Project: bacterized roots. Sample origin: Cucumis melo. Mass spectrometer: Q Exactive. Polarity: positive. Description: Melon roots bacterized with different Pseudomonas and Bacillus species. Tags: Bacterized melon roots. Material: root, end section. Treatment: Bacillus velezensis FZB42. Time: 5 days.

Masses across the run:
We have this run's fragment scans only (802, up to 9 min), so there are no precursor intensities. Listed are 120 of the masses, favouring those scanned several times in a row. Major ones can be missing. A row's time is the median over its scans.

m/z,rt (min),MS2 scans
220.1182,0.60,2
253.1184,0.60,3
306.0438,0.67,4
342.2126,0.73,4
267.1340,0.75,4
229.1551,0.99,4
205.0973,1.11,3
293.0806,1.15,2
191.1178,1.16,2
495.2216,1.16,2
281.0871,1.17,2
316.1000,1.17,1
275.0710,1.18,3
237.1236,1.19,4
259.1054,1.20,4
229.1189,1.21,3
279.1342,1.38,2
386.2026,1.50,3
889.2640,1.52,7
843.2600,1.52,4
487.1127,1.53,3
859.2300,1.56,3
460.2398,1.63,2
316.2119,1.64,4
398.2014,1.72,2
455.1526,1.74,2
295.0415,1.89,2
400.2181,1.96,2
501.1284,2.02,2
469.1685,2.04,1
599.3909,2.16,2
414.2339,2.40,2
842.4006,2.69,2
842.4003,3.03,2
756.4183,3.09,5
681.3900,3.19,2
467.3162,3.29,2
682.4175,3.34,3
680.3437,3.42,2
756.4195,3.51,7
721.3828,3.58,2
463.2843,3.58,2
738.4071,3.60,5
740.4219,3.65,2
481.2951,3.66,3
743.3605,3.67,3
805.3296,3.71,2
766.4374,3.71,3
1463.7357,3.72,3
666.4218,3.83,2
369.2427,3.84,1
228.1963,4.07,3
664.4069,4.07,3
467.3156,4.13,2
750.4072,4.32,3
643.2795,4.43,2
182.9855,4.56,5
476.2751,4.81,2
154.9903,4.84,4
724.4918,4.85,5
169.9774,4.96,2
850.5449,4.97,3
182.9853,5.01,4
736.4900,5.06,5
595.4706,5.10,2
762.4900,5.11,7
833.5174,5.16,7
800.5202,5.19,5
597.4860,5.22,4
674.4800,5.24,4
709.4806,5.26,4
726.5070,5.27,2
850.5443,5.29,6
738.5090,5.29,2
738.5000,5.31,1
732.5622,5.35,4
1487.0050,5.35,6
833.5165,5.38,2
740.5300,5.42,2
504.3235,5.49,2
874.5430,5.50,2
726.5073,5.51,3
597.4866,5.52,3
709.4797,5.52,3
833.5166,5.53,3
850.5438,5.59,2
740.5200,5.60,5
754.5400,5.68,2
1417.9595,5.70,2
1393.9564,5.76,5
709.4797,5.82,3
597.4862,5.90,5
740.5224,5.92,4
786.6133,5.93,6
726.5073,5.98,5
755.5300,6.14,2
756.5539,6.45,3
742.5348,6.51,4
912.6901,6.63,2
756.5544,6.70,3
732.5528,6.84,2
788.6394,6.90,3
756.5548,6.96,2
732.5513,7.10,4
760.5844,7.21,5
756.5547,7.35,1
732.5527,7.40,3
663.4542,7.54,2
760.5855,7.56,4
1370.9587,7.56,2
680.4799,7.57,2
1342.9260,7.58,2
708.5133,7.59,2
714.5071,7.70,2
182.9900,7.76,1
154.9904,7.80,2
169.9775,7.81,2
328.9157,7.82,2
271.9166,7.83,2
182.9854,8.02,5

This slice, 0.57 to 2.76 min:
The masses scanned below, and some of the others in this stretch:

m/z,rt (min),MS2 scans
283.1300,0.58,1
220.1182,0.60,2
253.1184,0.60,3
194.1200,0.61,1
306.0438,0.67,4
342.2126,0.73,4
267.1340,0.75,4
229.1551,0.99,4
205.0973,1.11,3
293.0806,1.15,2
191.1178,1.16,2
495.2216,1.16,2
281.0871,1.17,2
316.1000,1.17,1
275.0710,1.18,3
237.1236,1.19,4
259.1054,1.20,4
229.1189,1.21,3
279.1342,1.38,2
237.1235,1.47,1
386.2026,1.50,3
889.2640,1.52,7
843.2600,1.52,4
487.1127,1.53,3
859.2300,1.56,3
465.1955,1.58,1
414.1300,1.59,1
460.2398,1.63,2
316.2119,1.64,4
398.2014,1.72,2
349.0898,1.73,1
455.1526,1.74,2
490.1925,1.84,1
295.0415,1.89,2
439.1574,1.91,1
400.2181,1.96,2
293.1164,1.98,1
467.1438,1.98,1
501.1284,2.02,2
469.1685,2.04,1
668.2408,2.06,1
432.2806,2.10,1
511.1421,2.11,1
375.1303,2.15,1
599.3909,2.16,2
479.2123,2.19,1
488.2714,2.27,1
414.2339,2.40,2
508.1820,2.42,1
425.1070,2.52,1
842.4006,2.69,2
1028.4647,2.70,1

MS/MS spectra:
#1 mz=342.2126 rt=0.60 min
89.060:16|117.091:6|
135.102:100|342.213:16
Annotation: Tentative formulas, best first: C14H32NO8+ 0.76. Top candidate: [M+NH4]+ of C14H28O8. Under C14H32NO8+: assigned ions: 135.102 C6H15O3+, 117.091 C6H13O2+, 89.060 C4H9O2+. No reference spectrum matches.

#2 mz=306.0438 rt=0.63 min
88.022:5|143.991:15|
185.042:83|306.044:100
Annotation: [M+Na]+ of C9H17NO5S2, probably CN(C)C(=S)SC1OC(CO)C(O)C(O)C1O.
Peak assignments: 306.044: precursor; 143.991: C3H7NNaS2+; 88.022: C3H6NS+
Ranked candidates for C9H17NO5S2 [M+Na]+: CN(C)C(=S)SC1OC(CO)C(O)C(O)C1O 75%; something else 25%

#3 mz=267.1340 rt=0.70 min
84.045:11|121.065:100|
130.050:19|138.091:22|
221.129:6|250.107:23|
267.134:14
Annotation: [M+H]+ of C13H18N2O4, probably gamma-glutamyltyramine, NC(CCC(=O)NCCc1ccc(O)cc1)C(=O)O.
Peak assignments: 267.134: precursor; 250.107: C13H16NO4+; 221.129: C12H17N2O2+; 138.091: C8H12NO+ (*NCCc1ccc(O)cc1); 130.050: C5H8NO3+ (*C(=O)CCC(N)C(=O)O); 121.065: C8H9O+ (*CCc1ccc(O)cc1); 84.045: C4H6NO+
Ranked candidates for C13H18N2O4 [M+H]+: gamma-glutamyltyramine, NC(CCC(=O)NCCc1ccc(O)cc1)C(=O)O 72%; NC(=O)CCC(NCCc1ccc(O)cc1)C(=O)O 3%; something else 25%

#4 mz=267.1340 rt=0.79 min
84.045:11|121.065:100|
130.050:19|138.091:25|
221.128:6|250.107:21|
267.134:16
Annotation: [M+H]+ of C13H18N2O4, probably gamma-glutamyltyramine, NC(CCC(=O)NCCc1ccc(O)cc1)C(=O)O. Likely class: Carboxylic acids and derivatives.
Peak assignments: 267.134: precursor; 250.107: C13H16NO4+; 221.128: C12H17N2O2+; 138.091: C8H12NO+ (*NCCc1ccc(O)cc1); 130.050: C5H8NO3+ (*C(=O)CCC(N)C(=O)O); 121.065: C8H9O+ (*CCc1ccc(O)cc1); 84.045: C4H6NO+
Ranked candidates for C13H18N2O4 [M+H]+: gamma-glutamyltyramine, NC(CCC(=O)NCCc1ccc(O)cc1)C(=O)O 72%; NC(=O)CCC(NCCc1ccc(O)cc1)C(=O)O 3%; something else 25%

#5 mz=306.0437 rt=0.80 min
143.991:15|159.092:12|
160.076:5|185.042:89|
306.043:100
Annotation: [M+Na]+ of C9H17NO5S2, probably CN(C)C(=S)SC1OC(CO)C(O)C(O)C1O.
Peak assignments: 306.043: precursor; 143.991: C3H7NNaS2+
Ranked candidates for C9H17NO5S2 [M+Na]+: CN(C)C(=S)SC1OC(CO)C(O)C(O)C1O 74%; something else 26%

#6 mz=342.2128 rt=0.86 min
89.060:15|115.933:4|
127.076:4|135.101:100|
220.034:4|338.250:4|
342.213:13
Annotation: Tentative formulas, best first: C14H32NO8+ 0.66. Top candidate: [M+NH4]+ of C14H28O8. Under C14H32NO8+: fragments: 135.101 C6H15O3+, 127.076 C7H11O2+, 89.060 C4H9O2+. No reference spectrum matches.

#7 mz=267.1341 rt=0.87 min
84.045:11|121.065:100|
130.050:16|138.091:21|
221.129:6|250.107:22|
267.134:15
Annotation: [M+H]+ of C13H18N2O4, probably gamma-glutamyltyramine, NC(CCC(=O)NCCc1ccc(O)cc1)C(=O)O.
Peak assignments: 267.134: precursor; 250.107: C13H16NO4+; 221.129: C12H17N2O2+; 138.091: C8H12NO+ (*NCCc1ccc(O)cc1); 130.050: C5H8NO3+ (*C(=O)CCC(N)C(=O)O); 121.065: C8H9O+ (*CCc1ccc(O)cc1); 84.045: C4H6NO+
Ranked candidates for C13H18N2O4 [M+H]+: gamma-glutamyltyramine, NC(CCC(=O)NCCc1ccc(O)cc1)C(=O)O 72%; NC(=O)CCC(NCCc1ccc(O)cc1)C(=O)O 3%; something else 25%

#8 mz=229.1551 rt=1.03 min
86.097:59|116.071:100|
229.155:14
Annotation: Tentatively H-Ile-Pro-OH, CCC(C)C(N)C(=O)N1CCCC1C(=O)O or a related isomer (C11H20N2O3, [M+H]+).
Peak assignments: 229.155: precursor; 116.071: C5H10NO2+; 86.097: C5H12N+
Ranked candidates for C11H20N2O3 [M+H]+: H-Ile-Pro-OH, CCC(C)C(N)C(=O)N1CCCC1C(=O)O 43%; Leucylproline, CC(C)CC(N)C(=O)N1CCCC1C(=O)O 21%; something else 36%

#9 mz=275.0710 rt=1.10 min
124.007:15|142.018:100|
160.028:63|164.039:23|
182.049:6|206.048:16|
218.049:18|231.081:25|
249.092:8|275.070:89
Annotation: Reads as calcium adduct ion (CaC12H15N2O3+).

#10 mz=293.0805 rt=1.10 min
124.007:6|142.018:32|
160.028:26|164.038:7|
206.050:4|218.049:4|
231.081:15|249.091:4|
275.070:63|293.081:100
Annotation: Reads as calcium adduct ion (CaC12H17N2O4+).

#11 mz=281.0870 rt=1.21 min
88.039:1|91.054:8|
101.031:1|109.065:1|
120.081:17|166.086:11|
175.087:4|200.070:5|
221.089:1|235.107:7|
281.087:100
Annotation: By mass alone: 88.039 C3H6NO2+. Tentative formulas, best first: C11H13N4O5+ 0.12. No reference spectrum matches.

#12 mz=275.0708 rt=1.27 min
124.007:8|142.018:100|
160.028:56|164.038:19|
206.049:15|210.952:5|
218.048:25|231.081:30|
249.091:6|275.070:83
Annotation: Reads as calcium adduct ion (CaC12H15N2O3+).

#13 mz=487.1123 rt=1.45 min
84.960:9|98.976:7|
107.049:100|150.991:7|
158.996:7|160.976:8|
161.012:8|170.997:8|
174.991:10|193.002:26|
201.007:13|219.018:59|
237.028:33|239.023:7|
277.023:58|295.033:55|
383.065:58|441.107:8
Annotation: Tentative formulas, best first: C18H23N4O10S+ 0.14. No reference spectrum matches.

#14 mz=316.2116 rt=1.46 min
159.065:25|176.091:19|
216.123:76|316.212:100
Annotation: [M+H]+ of C16H29NO5; best candidate, uncertain: COC(=O)CCC(=O)OCCN1C(C)(C)CC(O)CC1(C)C.
Peak assignments: 316.212: precursor; 216.123: C10H18NO4+; 176.091: C7H14NO4+; 159.065: C7H11O4+
Ranked candidates for C16H29NO5 [M+H]+: COC(=O)CCC(=O)OCCN1C(C)(C)CC(O)CC1(C)C 65%; C=C(CC(=O)OC)OOCCN1C(C)(C)CC(O)CC1(C)C 6%; COC(=O)CCC(=O)OCCN1C(C)(C)CCC(O)C1(C)C 3%; something else 26%

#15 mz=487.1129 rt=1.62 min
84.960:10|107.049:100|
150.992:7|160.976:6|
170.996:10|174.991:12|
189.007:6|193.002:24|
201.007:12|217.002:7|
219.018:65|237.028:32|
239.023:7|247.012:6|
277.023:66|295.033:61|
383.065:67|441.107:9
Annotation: Tentative formulas, best first: C18H23N4O10S+ 0.28. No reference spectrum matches.

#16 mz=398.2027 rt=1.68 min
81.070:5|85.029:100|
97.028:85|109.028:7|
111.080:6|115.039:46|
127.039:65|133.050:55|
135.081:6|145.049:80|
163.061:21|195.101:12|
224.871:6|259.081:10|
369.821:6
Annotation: Tentatively C=C(C)CCOC1OC(COC2OCC(O)C(O)C2O)C(O)C(O)C1O or a related isomer (C16H28O10, [M+NH4]+). Likely class: Fatty Acyls.
Peak assignments: 195.101: C11H15O3+; 163.061: C6H11O5+; 145.049: C6H9O4+; 135.081: C9H11O+; 133.050: C5H9O4+; 127.039: C6H7O3+; 115.039: C5H7O3+; 111.080: C7H11O+; 109.028: C6H5O2+; 97.028: C5H5O2+; 85.029: C4H5O2+; 81.070: C6H9+
Ranked candidates for C16H28O10 [M+NH4]+: C=C(C)CCOC1OC(COC2OCC(O)C(O)C2O)C(O)C(O)C1O 8%; C=C(C)CCOC1OC(COC2OC(CO)C(O)C2O)C(O)C(O)C1O 5%; CCC=CCOC1OC(COC2OCC(O)C(O)C2O)C(O)C(O)C1O 5%; something else 82%

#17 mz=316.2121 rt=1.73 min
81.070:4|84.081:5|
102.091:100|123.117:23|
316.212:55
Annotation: Likely formula C16H29NO5 ([M+H]+, ion C16H30NO5+).
Peak assignments: 316.212: precursor; 123.117: C9H15+; 102.091: C5H12NO+; 84.081: C5H10N+; 81.070: C6H9+
Ranked candidates for C16H29NO5 [M+H]+: COC(=O)CCC(=O)OCCN1C(C)(C)CC(O)CC1(C)C 11%; CC1(C)CC(OC(=O)CCCC(=O)O)CC(C)(C)N1CCO (in silico) 3%; COC(=O)CCC(=O)OC1CC(C)(C)N(CCO)C(C)(C)C1 (in silico) 3%; something else 83%

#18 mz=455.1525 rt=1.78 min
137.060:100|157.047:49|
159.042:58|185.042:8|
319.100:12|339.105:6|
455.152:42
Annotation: Likely formula C19H28O11 ([M+Na]+, ion C19H28NaO11+).
Peak assignments: 455.152: precursor; 339.105: C14H20NaO8+; 319.100: C11H20NaO9+; 185.042: C6H10NaO5+; 159.042: C8H8NaO2+; 157.047: C5H10NaO4+; 137.060: C8H9O2+

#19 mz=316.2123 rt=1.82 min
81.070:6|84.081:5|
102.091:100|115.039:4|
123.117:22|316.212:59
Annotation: Likely formula C16H29NO5 ([M+H]+, ion C16H30NO5+).
Peak assignments: 316.212: precursor; 123.117: C9H15+; 115.039: C5H7O3+; 102.091: C5H12NO+; 84.081: C5H10N+; 81.070: C6H9+
Ranked candidates for C16H29NO5 [M+H]+: COC(=O)CCC(=O)OCCN1C(C)(C)CC(O)CC1(C)C 11%; CC1(C)CC(OC(=O)CCCC(=O)O)CC(C)(C)N1CCO (in silico) 3%; COC(=O)CCC(=O)OC1CC(C)(C)N(CCO)C(C)(C)C1 (in silico) 3%; something else 83%

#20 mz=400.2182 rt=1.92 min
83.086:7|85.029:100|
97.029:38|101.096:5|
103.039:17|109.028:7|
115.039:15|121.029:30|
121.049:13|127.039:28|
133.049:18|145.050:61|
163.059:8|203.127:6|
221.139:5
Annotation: Likely formula C16H30O10 ([M+NH4]+, ion C16H34NO10+). Likely class: Fatty Acyls.
Peak assignments: 221.139: C10H21O5+; 203.127: C10H19O4+; 163.059: C6H11O5+; 145.050: C6H9O4+; 133.049: C5H9O4+; 127.039: C6H7O3+; 121.049: C4H9O4+; 121.029: C7H5O2+; 115.039: C5H7O3+; 109.028: C6H5O2+; 103.039: C4H7O3+; 101.096: C6H13O+; 97.029: C5H5O2+; 85.029: C4H5O2+; 83.086: C6H11+
Ranked candidates for C16H30O10 [M+NH4]+: CC(C)CCOC1OC(COC2OCC(O)C(O)C2O)C(O)C(O)C1O 13%; CCCCCOC1OC(COC2OCC(O)C(O)C2O)C(O)C(O)C1O (in silico) 7%; something else 80%

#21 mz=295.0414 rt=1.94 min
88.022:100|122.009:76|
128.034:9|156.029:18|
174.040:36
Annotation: Ion formula probably C9H15N2O5S2+. This ion alone may not settle the call.
Peak assignments: 156.029: C6H6NO4+; 128.034: C5H6NO3+; 88.022: C3H6NS+

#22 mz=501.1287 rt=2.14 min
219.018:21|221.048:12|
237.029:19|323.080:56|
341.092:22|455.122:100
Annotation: Losses from the precursor: CH2O2 to 455.122. Tentative formulas, best first: C19H25N4O10S+ 0.22. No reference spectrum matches.

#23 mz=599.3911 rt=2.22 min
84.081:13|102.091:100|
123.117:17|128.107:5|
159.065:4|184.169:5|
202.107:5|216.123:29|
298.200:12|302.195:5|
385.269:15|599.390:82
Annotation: By mass alone: 123.117 C9H15+, 84.081 C5H10N+. Tentative formulas, best first: C31H55N2O9+ 0.32. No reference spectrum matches.

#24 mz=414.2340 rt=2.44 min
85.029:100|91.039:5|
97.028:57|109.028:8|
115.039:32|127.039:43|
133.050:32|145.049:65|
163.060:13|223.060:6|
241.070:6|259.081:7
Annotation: Likely formula C17H32O10 ([M+NH4]+, ion C17H36NO10+).
Peak assignments: 223.060: C11H11O5+; 163.060: C6H11O5+; 145.049: C6H9O4+; 133.050: C5H9O4+; 127.039: C6H7O3+; 115.039: C5H7O3+; 109.028: C6H5O2+; 97.028: C5H5O2+; 91.039: C3H7O3+; 85.029: C4H5O2+
Ranked candidates for C17H32O10 [M+NH4]+: hexyl 6-O-pentopyranosylhexopyranoside, CCCCCCOC1OC(COC2OCC(O)C(O)C2O)C(O)C(O)C1O 42%; 1-Hexanol arabinosylglucoside, CCCCCCOC1OC(COC2OC(CO)C(O)C2O)C(O)C(O)C1O 9%; something else 49%

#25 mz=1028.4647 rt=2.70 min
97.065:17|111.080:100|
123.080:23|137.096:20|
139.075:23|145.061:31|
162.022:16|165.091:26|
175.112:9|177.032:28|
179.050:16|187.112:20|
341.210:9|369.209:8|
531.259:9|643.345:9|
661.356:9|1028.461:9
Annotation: Ion formula probably C48H74N3O19S+. A better scan would help confirm this.
Peak assignments: 1028.461: precursor; 369.209: C20H33O4S+; 187.112: C13H15O+; 177.032: C5H9N2O3S+; 175.112: C12H15O+; 165.091: C10H13O2+; 162.022: C5H8NO3S+; 145.061: C5H9N2O3+; 139.075: C8H11O2+; 137.096: C9H13O+; 123.080: C8H11O+; 111.080: C7H11O+; 97.065: C6H9O+

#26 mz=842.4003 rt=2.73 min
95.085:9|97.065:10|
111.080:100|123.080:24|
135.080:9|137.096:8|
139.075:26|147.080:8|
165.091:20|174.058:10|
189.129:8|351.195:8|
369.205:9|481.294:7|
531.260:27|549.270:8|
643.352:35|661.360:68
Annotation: By mass alone: 95.085 C7H11+. No formula scored well. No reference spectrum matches.

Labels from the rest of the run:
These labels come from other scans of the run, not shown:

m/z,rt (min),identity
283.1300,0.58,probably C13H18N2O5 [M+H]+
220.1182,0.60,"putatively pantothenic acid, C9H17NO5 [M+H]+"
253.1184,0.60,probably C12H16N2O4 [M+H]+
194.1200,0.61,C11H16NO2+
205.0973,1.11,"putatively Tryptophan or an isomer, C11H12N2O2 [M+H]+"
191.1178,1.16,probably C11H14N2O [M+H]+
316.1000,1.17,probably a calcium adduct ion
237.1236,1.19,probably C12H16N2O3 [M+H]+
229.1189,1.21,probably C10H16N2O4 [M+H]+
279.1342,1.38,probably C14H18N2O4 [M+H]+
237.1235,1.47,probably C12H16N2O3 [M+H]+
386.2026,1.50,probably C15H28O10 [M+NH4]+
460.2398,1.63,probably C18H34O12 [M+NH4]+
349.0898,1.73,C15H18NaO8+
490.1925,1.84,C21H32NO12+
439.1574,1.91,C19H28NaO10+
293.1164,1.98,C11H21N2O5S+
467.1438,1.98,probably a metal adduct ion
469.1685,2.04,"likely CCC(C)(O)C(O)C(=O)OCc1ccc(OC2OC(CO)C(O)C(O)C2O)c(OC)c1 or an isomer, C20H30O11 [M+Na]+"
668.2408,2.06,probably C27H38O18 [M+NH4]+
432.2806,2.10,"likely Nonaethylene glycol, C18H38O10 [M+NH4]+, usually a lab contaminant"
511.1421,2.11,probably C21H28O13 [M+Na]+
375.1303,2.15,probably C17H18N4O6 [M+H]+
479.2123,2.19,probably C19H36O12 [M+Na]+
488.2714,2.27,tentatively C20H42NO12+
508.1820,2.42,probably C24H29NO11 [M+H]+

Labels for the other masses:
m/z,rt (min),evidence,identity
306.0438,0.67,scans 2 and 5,"likely CN(C)C(=S)SC1OC(CO)C(O)C(O)C1O, C9H17NO5S2 [M+Na]+"
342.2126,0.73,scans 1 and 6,unassigned
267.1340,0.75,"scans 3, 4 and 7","likely gamma-glutamyltyramine, C13H18N2O4 [M+H]+"
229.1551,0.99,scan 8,"tentatively H-Ile-Pro-OH or an isomer, C11H20N2O3 [M+H]+"
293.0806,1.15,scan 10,probably a calcium adduct ion
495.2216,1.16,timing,probably [2M+Na]+ of the molecule that gives 237.1236 (C12H16N2O3)
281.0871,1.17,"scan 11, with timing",probably [M+2Na-H]+ of the molecule that gives 237.1236 (C12H16N2O3)
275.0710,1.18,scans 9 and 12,probably a calcium adduct ion
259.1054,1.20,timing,probably [M+Na]+ of the molecule that gives 237.1236 (C12H16N2O3)
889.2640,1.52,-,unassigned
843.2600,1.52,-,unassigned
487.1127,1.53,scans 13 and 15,unassigned
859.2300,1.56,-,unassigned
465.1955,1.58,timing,probably [M+Na]+ of the molecule that gives 460.2398 (C18H34O12)
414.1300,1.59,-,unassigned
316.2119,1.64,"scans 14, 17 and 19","tentatively COC(=O)CCC(=O)OCCN1C(C)(C)CC(O)CC1(C)C, C16H29NO5 [M+H]+, usually a lab contaminant"
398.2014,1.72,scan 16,"tentatively C=C(C)CCOC1OC(COC2OCC(O)C(O)C2O)C(O)C(O)C1O or an isomer, C16H28O10 [M+NH4]+"
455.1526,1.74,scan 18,probably C19H28O11 [M+Na]+
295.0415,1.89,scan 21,tentatively C9H15N2O5S2+
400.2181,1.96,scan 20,probably C16H30O10 [M+NH4]+
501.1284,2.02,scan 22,unassigned
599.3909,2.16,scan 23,unassigned
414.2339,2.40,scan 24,probably C17H32O10 [M+NH4]+
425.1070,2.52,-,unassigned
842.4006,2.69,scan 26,unassigned
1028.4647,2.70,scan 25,tentatively C48H74N3O19S+

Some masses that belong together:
- At 1.19 min, 4 masses probably come from one molecule, C12H16N2O3: 237.1236 [M+H]+, 259.1054 [M+Na]+, 281.0871 [M+2Na-H]+ and 495.2216 [2M+Na]+.
- At 1.63 min, 2 masses probably come from one molecule, C18H34O12: 460.2398 [M+NH4]+ and 465.1955 [M+Na]+.